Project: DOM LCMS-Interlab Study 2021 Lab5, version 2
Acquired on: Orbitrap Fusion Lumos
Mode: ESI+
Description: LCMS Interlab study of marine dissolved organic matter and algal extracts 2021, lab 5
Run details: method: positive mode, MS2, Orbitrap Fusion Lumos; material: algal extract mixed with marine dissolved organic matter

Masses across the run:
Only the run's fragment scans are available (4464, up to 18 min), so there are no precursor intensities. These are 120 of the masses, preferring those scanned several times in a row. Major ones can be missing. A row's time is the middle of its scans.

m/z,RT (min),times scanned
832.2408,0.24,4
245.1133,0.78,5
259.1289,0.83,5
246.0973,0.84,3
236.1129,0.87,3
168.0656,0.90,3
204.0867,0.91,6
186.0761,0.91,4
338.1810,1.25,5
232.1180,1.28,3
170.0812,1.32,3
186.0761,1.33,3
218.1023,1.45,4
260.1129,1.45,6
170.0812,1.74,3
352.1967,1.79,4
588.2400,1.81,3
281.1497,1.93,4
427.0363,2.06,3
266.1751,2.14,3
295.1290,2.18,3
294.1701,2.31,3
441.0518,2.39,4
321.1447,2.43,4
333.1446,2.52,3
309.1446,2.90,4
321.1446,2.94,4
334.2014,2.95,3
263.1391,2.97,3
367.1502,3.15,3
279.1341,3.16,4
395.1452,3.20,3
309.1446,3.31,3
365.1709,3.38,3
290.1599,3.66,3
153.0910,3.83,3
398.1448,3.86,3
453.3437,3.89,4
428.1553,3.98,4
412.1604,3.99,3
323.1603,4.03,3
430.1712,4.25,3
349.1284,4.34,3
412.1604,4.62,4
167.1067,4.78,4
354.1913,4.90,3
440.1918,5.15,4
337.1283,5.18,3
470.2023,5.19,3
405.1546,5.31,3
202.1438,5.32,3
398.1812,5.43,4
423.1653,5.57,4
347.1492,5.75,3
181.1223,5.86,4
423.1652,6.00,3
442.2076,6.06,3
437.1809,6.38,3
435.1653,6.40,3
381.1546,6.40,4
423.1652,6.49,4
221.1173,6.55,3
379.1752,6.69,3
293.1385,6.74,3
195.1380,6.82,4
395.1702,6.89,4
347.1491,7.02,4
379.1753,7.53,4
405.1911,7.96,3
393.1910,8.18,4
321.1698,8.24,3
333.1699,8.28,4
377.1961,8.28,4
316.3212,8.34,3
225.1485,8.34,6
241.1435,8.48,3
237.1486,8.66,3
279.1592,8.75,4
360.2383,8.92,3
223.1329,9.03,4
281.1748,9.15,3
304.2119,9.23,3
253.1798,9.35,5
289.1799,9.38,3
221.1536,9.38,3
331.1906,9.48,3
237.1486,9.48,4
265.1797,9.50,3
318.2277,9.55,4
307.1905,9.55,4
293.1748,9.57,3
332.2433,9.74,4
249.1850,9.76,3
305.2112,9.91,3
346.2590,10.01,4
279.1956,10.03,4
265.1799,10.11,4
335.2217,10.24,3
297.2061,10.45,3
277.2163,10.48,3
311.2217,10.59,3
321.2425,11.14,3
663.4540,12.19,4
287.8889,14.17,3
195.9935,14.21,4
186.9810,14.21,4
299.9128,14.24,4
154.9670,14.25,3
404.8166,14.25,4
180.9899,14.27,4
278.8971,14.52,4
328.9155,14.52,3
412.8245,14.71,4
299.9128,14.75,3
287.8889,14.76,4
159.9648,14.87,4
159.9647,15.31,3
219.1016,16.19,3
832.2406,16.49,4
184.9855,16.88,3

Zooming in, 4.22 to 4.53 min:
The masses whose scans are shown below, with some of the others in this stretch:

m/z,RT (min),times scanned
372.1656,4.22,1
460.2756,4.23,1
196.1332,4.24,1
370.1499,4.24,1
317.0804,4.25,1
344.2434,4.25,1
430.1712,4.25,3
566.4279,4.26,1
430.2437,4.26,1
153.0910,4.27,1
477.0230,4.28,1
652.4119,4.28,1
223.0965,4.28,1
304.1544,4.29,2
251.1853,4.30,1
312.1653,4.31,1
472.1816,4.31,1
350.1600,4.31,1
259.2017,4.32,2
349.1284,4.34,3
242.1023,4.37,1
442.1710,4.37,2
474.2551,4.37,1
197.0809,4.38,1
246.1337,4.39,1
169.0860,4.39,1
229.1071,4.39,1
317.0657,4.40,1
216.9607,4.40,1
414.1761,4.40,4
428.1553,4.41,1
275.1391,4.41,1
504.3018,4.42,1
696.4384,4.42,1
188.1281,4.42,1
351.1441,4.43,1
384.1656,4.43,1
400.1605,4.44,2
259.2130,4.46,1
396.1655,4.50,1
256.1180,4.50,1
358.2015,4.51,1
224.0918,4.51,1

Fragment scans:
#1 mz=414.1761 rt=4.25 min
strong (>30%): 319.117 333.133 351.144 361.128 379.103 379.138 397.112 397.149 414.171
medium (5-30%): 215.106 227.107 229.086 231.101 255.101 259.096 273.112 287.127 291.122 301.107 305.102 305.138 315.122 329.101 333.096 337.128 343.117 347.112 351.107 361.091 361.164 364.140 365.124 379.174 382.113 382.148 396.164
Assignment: Composition C19H28NO9+; not identified further. Confidence 1.00.
Peak assignments: 215.106 = C14H15O2+ | 227.107 = C15H15O2+ | 231.101 = C14H15O3+ | 255.101 = C16H15O3+ | 273.112 = C16H17O4+ | 287.127 = C17H19O4+ | 291.122 = C16H19O5+ | 301.107 = C17H17O5+ | 305.102 = C16H17O6+ | 305.138 = C17H21O5+ | 315.122 = C18H19O5+ | 319.117 = C17H19O6+ | 329.101 = C18H17O6+ | 333.096 = C17H17O7+ | 333.133 = C18H21O6+ | 337.128 = C17H21O7+ | 343.117 = C19H19O6+ | 347.112 = C18H19O7+ | 351.107 = C17H19O8+ | 351.144 = C18H23O7+ | 361.128 = C19H21O7+ | 364.140 = C18H22NO7+ | 365.124 = C18H21O8+ | 379.138 = C19H23O8+ | 382.148 = C18H24NO8+ | 396.164 = C19H26NO8+ | 397.149 = C19H25O9+ | 414.171 = precursor

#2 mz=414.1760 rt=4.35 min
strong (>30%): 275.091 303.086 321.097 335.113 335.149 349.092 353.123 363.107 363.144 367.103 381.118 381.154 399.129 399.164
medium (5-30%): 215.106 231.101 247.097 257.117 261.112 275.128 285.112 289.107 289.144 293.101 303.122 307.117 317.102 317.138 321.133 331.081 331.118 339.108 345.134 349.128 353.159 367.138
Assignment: Best ion formula, uncertain: C19H28NO9+. Another ion of the same compound would help confirm this. Confidence 0.89.
Peak assignments: 215.106 = C14H15O2+ | 231.101 = C14H15O3+ | 247.097 = C14H15O4+ | 257.117 = C16H17O3+ | 261.112 = C15H17O4+ | 275.128 = C16H19O4+ | 285.112 = C17H17O4+ | 289.107 = C16H17O5+ | 289.144 = C17H21O4+ | 293.101 = C15H17O6+ | 303.086 = C16H15O6+ | 303.122 = C17H19O5+ | 307.117 = C16H19O6+ | 317.102 = C17H17O6+ | 317.138 = C18H21O5+ | 321.097 = C16H17O7+ | 321.133 = C17H21O6+ | 331.118 = C18H19O6+ | 335.113 = C17H19O7+ | 335.149 = C18H23O6+ | 339.108 = C16H19O8+ | 349.128 = C18H21O7+ | 353.123 = C17H21O8+ | 353.159 = C18H25O7+ | 367.138 = C18H23O8+

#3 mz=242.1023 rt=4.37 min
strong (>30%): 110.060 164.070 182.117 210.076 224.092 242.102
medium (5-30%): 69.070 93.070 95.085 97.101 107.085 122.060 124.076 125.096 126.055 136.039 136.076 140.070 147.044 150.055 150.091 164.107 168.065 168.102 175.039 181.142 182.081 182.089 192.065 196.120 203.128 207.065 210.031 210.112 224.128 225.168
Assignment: Composition C11H16NO5+; not identified further. Confidence 1.00.
Peak assignments: 69.070 = C5H9+ | 93.070 = C7H9+ | 95.085 = C7H11+ | 97.101 = C7H13+ | 107.085 = C8H11+ | 110.060 = C6H8NO+ | 122.060 = C7H8NO+ | 124.076 = C7H10NO+ | 125.096 = C8H13O+ | 126.055 = C6H8NO2+ | 136.039 = C7H6NO2+ | 136.076 = C8H10NO+ | 140.070 = C7H10NO2+ | 147.044 = C9H7O2+ | 150.055 = C8H8NO2+ | 150.091 = C9H12NO+ | 164.070 = C9H10NO2+ | 164.107 = C10H14NO+ | 168.065 = C8H10NO3+ | 168.102 = C9H14NO2+ | 175.039 = C10H7O3+ | 182.081 = C9H12NO3+ | 192.065 = C10H10NO3+ | 207.065 = C11H11O4+ | 210.076 = C10H12NO4+ | 224.092 = C11H14NO4+ | 242.102 = precursor

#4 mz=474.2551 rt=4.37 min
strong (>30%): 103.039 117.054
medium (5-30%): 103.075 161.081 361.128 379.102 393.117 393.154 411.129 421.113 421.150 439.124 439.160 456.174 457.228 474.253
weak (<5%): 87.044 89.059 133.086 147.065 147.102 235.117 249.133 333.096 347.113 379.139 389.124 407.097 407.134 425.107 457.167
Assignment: Tentatively COC(=O)COCCOCCOCCOCCOCCOCCOCCOCC(=O)O (C19H36O12, [M+NH4]+). Confidence 0.53. Likely class: Carboxylic acids and derivatives.
Ranked candidates for C19H36O12 [M+NH4]+: COC(=O)COCCOCCOCCOCCOCCOCCOCCOCC(=O)O (53%) | other (47%)
Peak assignments: 87.044 = C4H7O2+ | 89.059 = C4H9O2+ | 103.039 = C4H7O3+ | 103.075 = C5H11O2+ | 117.054 = C5H9O3+ | 133.086 = C6H13O3+ | 147.065 = C6H11O4+ | 161.081 = C7H13O4+ | 457.228 = C19H37O12+ | 474.253 = precursor

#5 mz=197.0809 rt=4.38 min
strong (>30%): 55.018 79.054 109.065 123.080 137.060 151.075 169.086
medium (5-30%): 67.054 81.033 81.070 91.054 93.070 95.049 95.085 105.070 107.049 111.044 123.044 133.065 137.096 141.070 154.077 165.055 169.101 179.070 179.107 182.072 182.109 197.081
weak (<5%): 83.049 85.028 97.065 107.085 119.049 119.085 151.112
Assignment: Level 3: related to the [M+H]+ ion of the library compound, CC(C(=O)O)=C1CCC2(C)CCC(=O)C(C)C2C1=O, with -C5H8 (-68.0626 Da). 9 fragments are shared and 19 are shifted. So [M+H]+ of C10H12O4. The formula is firmer than the structure.
Peak assignments: 55.018 = C3H3O+ | 67.054 = C5H7+ | 79.054 = C6H7+ | 81.033 = C5H5O+ | 81.070 = C6H9+ | 83.049 = C5H7O+ | 91.054 = C7H7+ | 93.070 = C7H9+ | 95.049 = C6H7O+ | 95.085 = C7H11+ | 97.065 = C6H9O+ | 105.070 = C8H9+ | 107.049 = C7H7O+ | 107.085 = C8H11+ | 109.065 = C7H9O+ | 119.085 = C9H11+ | 123.044 = C7H7O2+ | 123.080 = C8H11O+ | 133.065 = C9H9O+ | 137.060 = C8H9O2+ | 151.075 = C9H11O2+ | 169.086 = C9H13O3+ | 179.070 = C10H11O3+ | 197.081 = precursor

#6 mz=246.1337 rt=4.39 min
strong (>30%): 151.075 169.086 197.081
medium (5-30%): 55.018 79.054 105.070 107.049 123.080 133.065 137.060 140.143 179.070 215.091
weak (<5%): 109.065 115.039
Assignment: Composition C11H20NO5+; not identified further. Confidence 1.00.
Peak assignments: 55.018 = C3H3O+ | 79.054 = C6H7+ | 105.070 = C8H9+ | 107.049 = C7H7O+ | 109.065 = C7H9O+ | 123.080 = C8H11O+ | 133.065 = C9H9O+ | 137.060 = C8H9O2+ | 151.075 = C9H11O2+ | 169.086 = C9H13O3+ | 179.070 = C10H11O3+ | 197.081 = C10H13O4+ | 215.091 = C10H15O5+

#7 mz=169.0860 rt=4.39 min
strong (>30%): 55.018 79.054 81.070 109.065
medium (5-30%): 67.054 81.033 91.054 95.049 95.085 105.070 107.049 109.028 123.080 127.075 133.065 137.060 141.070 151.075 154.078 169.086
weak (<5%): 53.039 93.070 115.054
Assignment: Composition C9H13O3+; not identified further. Confidence 1.00.
Peak assignments: 53.039 = C4H5+ | 55.018 = C3H3O+ | 67.054 = C5H7+ | 79.054 = C6H7+ | 81.033 = C5H5O+ | 81.070 = C6H9+ | 91.054 = C7H7+ | 95.049 = C6H7O+ | 95.085 = C7H11+ | 105.070 = C8H9+ | 107.049 = C7H7O+ | 109.028 = C6H5O2+ | 109.065 = C7H9O+ | 123.080 = C8H11O+ | 127.075 = C7H11O2+ | 133.065 = C9H9O+ | 137.060 = C8H9O2+ | 151.075 = C9H11O2+ | 169.086 = precursor

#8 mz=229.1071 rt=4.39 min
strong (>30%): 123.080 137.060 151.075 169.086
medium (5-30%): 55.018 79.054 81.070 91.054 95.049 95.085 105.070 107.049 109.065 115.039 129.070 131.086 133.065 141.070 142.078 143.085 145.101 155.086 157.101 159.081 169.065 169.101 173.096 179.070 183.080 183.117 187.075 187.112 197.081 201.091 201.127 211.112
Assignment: C11H17O5+; most likely C11H16O5 as [M+H]+. No structure assigned. Confidence 0.85.
Peak assignments: 55.018 = C3H3O+ | 79.054 = C6H7+ | 81.070 = C6H9+ | 91.054 = C7H7+ | 95.049 = C6H7O+ | 95.085 = C7H11+ | 105.070 = C8H9+ | 107.049 = C7H7O+ | 109.065 = C7H9O+ | 115.039 = C5H7O3+ | 123.080 = C8H11O+ | 129.070 = C10H9+ | 131.086 = C10H11+ | 133.065 = C9H9O+ | 137.060 = C8H9O2+ | 151.075 = C9H11O2+ | 169.086 = C9H13O3+ | 179.070 = C10H11O3+ | 197.081 = C10H13O4+

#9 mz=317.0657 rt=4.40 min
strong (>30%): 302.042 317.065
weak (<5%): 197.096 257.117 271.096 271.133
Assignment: Composition C16H13O7+; not identified further. Confidence 0.99.
Peak assignments: 302.042 = C15H10O7+• | 317.065 = precursor

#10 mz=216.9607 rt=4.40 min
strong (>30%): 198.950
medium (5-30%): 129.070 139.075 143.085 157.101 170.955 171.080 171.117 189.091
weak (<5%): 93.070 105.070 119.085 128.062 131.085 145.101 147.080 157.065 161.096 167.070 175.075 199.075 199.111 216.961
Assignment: C6H6BrN2O2+; most likely C6H5BrN2O2 as [M+H]+. No structure assigned. Confidence 0.94.
Ranked candidates for C6H5BrN2O2 [M+H]+: 2-amino-5-bromopyridine-3-carboxylic acid, Nc1ncc(Br)cc1C(=O)O (34%) | other (66%)
Peak assignments: 170.955 = C5H4BrN2+ | 198.950 = C6H4BrN2O+ | 216.961 = precursor

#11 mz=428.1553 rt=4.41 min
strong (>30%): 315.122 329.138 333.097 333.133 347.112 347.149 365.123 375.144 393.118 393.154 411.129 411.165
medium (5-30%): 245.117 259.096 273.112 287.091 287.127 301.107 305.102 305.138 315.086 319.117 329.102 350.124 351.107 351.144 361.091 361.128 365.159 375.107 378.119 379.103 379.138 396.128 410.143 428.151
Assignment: Composition C19H26NO10+; not identified further. Confidence 0.99.
Peak assignments: 245.117 = C15H17O3+ | 259.096 = C15H15O4+ | 273.112 = C16H17O4+ | 287.091 = C16H15O5+ | 287.127 = C17H19O4+ | 301.107 = C17H17O5+ | 305.102 = C16H17O6+ | 305.138 = C17H21O5+ | 315.086 = C17H15O6+ | 315.122 = C18H19O5+ | 319.117 = C17H19O6+ | 329.102 = C18H17O6+ | 333.097 = C17H17O7+ | 333.133 = C18H21O6+ | 347.112 = C18H19O7+ | 350.124 = C17H20NO7+ | 351.107 = C17H19O8+ | 351.144 = C18H23O7+ | 361.091 = C18H17O8+ | 365.123 = C18H21O8+ | 375.107 = C19H19O8+ | 393.118 = C19H21O9+ | 396.128 = C18H22NO9+ | 410.143 = C19H24NO9+ | 411.129 = C19H23O10+ | 428.151 = precursor

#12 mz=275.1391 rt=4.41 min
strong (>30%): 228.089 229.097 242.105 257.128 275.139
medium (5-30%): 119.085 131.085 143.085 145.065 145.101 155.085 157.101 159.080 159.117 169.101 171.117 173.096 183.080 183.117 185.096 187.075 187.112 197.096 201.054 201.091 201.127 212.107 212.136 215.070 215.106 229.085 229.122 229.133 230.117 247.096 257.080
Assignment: C15H19N2O3+; most likely C15H18N2O3 as [M+H]+. No structure assigned. Confidence 0.87.
Peak assignments: 119.085 = C9H11+ | 131.085 = C10H11+ | 143.085 = C11H11+ | 145.065 = C10H9O+ | 145.101 = C11H13+ | 155.085 = C12H11+ | 157.101 = C12H13+ | 159.080 = C11H11O+ | 159.117 = C12H15+ | 169.101 = C13H13+ | 171.117 = C13H15+ | 173.096 = C12H13O+ | 183.080 = C13H11O+ | 183.117 = C14H15+ | 185.096 = C13H13O+ | 187.075 = C12H11O2+ | 187.112 = C13H15O+ | 197.096 = C14H13O+ | 201.054 = C12H9O3+ | 201.091 = C13H13O2+ | 201.127 = C14H17O+ | 212.107 = C14H14NO+ | 215.070 = C13H11O3+ | 215.106 = C14H15O2+ | 228.089 = C13H12N2O2+• | 229.085 = C14H13O3+ | 229.097 = C13H13N2O2+ | 229.133 = C14H17N2O+ | 230.117 = C14H16NO2+ | 242.105 = C14H14N2O2+• | 257.128 = C15H17N2O2+ | 275.139 = precursor

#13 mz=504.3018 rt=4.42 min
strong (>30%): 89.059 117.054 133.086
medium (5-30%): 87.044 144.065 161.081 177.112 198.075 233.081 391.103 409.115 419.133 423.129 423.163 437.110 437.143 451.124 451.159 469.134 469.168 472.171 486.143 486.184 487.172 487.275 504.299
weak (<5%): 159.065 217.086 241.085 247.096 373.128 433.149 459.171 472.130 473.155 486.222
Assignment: Composition C21H46NO12+; not identified further. Confidence 0.91.
Peak assignments: 87.044 = C4H7O2+ | 89.059 = C4H9O2+ | 117.054 = C5H9O3+ | 133.086 = C6H13O3+ | 159.065 = C7H11O4+ | 161.081 = C7H13O4+ | 177.112 = C8H17O4+ | 198.075 = C9H12NO4+ | 217.086 = C13H13O3+ | 233.081 = C13H13O4+ | 241.085 = C15H13O3+ | 247.096 = C14H15O4+ | 487.275 = C21H43O12+ | 504.299 = precursor

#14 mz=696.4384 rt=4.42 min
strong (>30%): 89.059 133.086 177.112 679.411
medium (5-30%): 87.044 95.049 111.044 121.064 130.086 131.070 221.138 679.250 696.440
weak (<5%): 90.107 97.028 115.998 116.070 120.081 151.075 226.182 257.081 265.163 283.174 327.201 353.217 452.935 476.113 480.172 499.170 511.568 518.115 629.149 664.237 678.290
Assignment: Composition C30H66NO16+; not identified further. Confidence 0.99. Likely class: Organooxygen compounds.
Peak assignments: 87.044 = C4H7O2+ | 89.059 = C4H9O2+ | 95.049 = C6H7O+ | 111.044 = C6H7O2+ | 121.064 = C8H9O+ | 131.070 = C6H11O3+ | 133.086 = C6H13O3+ | 151.075 = C9H11O2+ | 177.112 = C8H17O4+ | 221.138 = C10H21O5+ | 283.174 = C12H27O7+ | 327.201 = C14H31O8+ | 679.411 = C30H63O16+ | 696.440 = precursor

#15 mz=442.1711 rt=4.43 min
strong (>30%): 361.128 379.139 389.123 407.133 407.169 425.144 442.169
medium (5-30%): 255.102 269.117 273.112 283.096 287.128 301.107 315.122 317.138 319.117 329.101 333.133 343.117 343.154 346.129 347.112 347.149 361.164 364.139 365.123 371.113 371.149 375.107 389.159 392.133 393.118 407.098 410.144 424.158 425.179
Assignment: Composition C20H28NO10+; not identified further. Confidence 0.99.
Peak assignments: 269.117 = C17H17O3+ | 273.112 = C16H17O4+ | 283.096 = C17H15O4+ | 287.128 = C17H19O4+ | 301.107 = C17H17O5+ | 315.122 = C18H19O5+ | 317.138 = C18H21O5+ | 319.117 = C17H19O6+ | 329.101 = C18H17O6+ | 333.133 = C18H21O6+ | 343.117 = C19H19O6+ | 346.129 = C18H20NO6+ | 347.112 = C18H19O7+ | 347.149 = C19H23O6+ | 361.128 = C19H21O7+ | 364.139 = C18H22NO7+ | 365.123 = C18H21O8+ | 371.113 = C20H19O7+ | 375.107 = C19H19O8+ | 379.139 = C19H23O8+ | 389.123 = C20H21O8+ | 392.133 = C19H22NO8+ | 393.118 = C19H21O9+ | 407.133 = C20H23O9+ | 410.144 = C19H24NO9+ | 425.144 = C20H25O10+ | 442.169 = precursor

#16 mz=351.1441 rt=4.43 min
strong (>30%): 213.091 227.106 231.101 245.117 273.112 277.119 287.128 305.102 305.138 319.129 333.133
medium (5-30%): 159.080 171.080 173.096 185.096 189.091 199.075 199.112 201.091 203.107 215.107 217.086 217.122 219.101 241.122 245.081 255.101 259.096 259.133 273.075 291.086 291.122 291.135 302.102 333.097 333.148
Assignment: C18H23O7+; most likely C18H22O7 as [M+H]+. No structure assigned. Confidence 0.90.
Peak assignments: 159.080 = C11H11O+ | 171.080 = C12H11O+ | 173.096 = C12H13O+ | 185.096 = C13H13O+ | 189.091 = C12H13O2+ | 199.075 = C13H11O2+ | 199.112 = C14H15O+ | 201.091 = C13H13O2+ | 203.107 = C13H15O2+ | 213.091 = C14H13O2+ | 215.107 = C14H15O2+ | 217.086 = C13H13O3+ | 217.122 = C14H17O2+ | 219.101 = C13H15O3+ | 227.106 = C15H15O2+ | 231.101 = C14H15O3+ | 241.122 = C16H17O2+ | 245.081 = C14H13O4+ | 245.117 = C15H17O3+ | 255.101 = C16H15O3+ | 259.096 = C15H15O4+ | 259.133 = C16H19O3+ | 273.075 = C15H13O5+ | 273.112 = C16H17O4+ | 287.128 = C17H19O4+ | 291.086 = C15H15O6+ | 291.122 = C16H19O5+ | 305.102 = C16H17O6+ | 305.138 = C17H21O5+ | 333.133 = C18H21O6+

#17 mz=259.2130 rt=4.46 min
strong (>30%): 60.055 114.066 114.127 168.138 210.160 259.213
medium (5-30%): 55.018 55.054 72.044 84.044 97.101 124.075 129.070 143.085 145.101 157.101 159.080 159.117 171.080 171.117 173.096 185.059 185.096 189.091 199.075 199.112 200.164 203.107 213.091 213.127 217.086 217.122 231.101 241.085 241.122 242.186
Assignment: C12H27N4O2+; most likely C12H26N4O2 as [M+H]+. No structure assigned. Confidence 0.76. Likely class: Carboxylic acids and derivatives.
Peak assignments: 55.018 = C3H3O+ | 55.054 = C4H7+ | 72.044 = C3H6NO+ | 84.044 = C4H6NO+ | 97.101 = C7H13+ | 114.066 = C4H8N3O+ | 114.127 = C7H16N+ | 124.075 = C7H10NO+ | 129.070 = C10H9+ | 168.138 = C10H18NO+ | 200.164 = C11H22NO2+ | 210.160 = C11H20N3O+ | 242.186 = C12H24N3O2+ | 259.213 = precursor

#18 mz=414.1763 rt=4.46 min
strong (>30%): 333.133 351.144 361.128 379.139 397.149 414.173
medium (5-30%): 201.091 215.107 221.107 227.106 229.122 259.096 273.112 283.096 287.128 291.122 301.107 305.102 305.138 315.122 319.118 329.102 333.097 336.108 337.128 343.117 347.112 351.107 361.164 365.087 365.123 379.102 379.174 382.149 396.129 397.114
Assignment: Composition C19H28NO9+; not identified further. Confidence 1.00.
Peak assignments: 201.091 = C13H13O2+ | 215.107 = C14H15O2+ | 227.106 = C15H15O2+ | 229.122 = C15H17O2+ | 273.112 = C16H17O4+ | 283.096 = C17H15O4+ | 287.128 = C17H19O4+ | 291.122 = C16H19O5+ | 301.107 = C17H17O5+ | 305.102 = C16H17O6+ | 305.138 = C17H21O5+ | 315.122 = C18H19O5+ | 319.118 = C17H19O6+ | 329.102 = C18H17O6+ | 333.097 = C17H17O7+ | 333.133 = C18H21O6+ | 336.108 = C16H18NO7+ | 337.128 = C17H21O7+ | 343.117 = C19H19O6+ | 347.112 = C18H19O7+ | 351.107 = C17H19O8+ | 351.144 = C18H23O7+ | 361.128 = C19H21O7+ | 365.123 = C18H21O8+ | 379.139 = C19H23O8+ | 382.149 = C18H24NO8+ | 397.149 = C19H25O9+ | 414.173 = precursor

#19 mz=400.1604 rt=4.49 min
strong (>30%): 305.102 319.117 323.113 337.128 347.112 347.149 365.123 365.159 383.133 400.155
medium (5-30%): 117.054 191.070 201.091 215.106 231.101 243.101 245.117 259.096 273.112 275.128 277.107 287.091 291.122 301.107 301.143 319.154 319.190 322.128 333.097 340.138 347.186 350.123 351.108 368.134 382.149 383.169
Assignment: Composition C18H26NO9+; not identified further. Confidence 1.00.
Peak assignments: 117.054 = C5H9O3+ | 191.070 = C11H11O3+ | 201.091 = C13H13O2+ | 215.106 = C14H15O2+ | 231.101 = C14H15O3+ | 243.101 = C15H15O3+ | 245.117 = C15H17O3+ | 259.096 = C15H15O4+ | 273.112 = C16H17O4+ | 275.128 = C16H19O4+ | 277.107 = C15H17O5+ | 287.091 = C16H15O5+ | 291.122 = C16H19O5+ | 301.107 = C17H17O5+ | 305.102 = C16H17O6+ | 319.117 = C17H19O6+ | 322.128 = C16H20NO6+ | 323.113 = C16H19O7+ | 333.097 = C17H17O7+ | 337.128 = C17H21O7+ | 340.138 = C16H22NO7+ | 347.112 = C18H19O7+ | 350.123 = C17H20NO7+ | 351.108 = C17H19O8+ | 365.123 = C18H21O8+ | 368.134 = C17H22NO8+ | 382.149 = C18H24NO8+ | 383.133 = C18H23O9+ | 400.155 = precursor

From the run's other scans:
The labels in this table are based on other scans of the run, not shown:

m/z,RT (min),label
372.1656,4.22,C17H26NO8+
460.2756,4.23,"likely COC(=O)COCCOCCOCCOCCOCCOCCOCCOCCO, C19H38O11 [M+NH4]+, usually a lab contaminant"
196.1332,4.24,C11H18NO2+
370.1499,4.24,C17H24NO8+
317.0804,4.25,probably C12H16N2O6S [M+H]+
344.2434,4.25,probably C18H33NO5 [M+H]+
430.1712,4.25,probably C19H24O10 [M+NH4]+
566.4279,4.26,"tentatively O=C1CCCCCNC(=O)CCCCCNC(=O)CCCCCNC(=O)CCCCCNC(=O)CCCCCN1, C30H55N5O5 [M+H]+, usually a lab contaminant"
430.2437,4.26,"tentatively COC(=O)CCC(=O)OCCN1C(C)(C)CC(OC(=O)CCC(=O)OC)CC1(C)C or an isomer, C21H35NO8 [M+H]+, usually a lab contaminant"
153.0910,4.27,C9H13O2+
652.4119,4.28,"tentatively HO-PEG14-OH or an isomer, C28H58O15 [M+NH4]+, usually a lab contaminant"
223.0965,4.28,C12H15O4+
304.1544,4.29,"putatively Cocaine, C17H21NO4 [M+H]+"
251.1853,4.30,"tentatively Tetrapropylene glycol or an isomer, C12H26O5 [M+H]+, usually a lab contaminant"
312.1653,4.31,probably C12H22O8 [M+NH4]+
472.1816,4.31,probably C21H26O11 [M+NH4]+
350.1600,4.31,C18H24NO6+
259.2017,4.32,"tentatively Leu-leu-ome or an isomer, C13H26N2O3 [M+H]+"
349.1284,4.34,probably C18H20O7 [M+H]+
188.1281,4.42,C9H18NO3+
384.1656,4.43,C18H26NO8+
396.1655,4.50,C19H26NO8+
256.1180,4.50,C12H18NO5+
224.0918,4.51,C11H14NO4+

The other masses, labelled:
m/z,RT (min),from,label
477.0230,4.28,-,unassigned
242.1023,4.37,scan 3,C11H16NO5+
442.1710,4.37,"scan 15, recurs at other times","C20H28NO10+ (perhaps background, or a peak's tail)"
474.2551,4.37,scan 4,"tentatively COC(=O)COCCOCCOCCOCCOCCOCCOCCOCC(=O)O, C19H36O12 [M+NH4]+, usually a lab contaminant"
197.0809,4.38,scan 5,probably C10H12O4 [M+H]+
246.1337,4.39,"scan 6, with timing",probably [M+NH4]+ of the molecule that gives 229.1071 (C11H16O5)
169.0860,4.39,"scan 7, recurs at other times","C9H13O3+ (perhaps background, or a peak's tail)"
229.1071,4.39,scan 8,probably C11H16O5 [M+H]+
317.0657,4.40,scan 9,C16H13O7+
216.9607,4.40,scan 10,probably C6H5BrN2O2 [M+H]+
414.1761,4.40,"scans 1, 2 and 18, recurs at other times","C19H28NO9+ (perhaps background, or a peak's tail)"
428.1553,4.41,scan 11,C19H26NO10+
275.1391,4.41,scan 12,probably C15H18N2O3 [M+H]+
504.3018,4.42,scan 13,C21H46NO12+
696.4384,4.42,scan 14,"C30H66NO16+, in a PEG-type series, so probably a contaminant"
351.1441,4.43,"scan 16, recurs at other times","probably C18H22O7 [M+H]+ (perhaps background, or a peak's tail)"
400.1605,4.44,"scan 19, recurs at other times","C18H26NO9+ (perhaps background, or a peak's tail)"
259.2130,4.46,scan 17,probably C12H26N4O2 [M+H]+
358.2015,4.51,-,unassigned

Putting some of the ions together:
- At 4.39 min, 2 masses probably come from one molecule, C11H16O5: 229.1071 [M+H]+ and 246.1337 [M+NH4]+.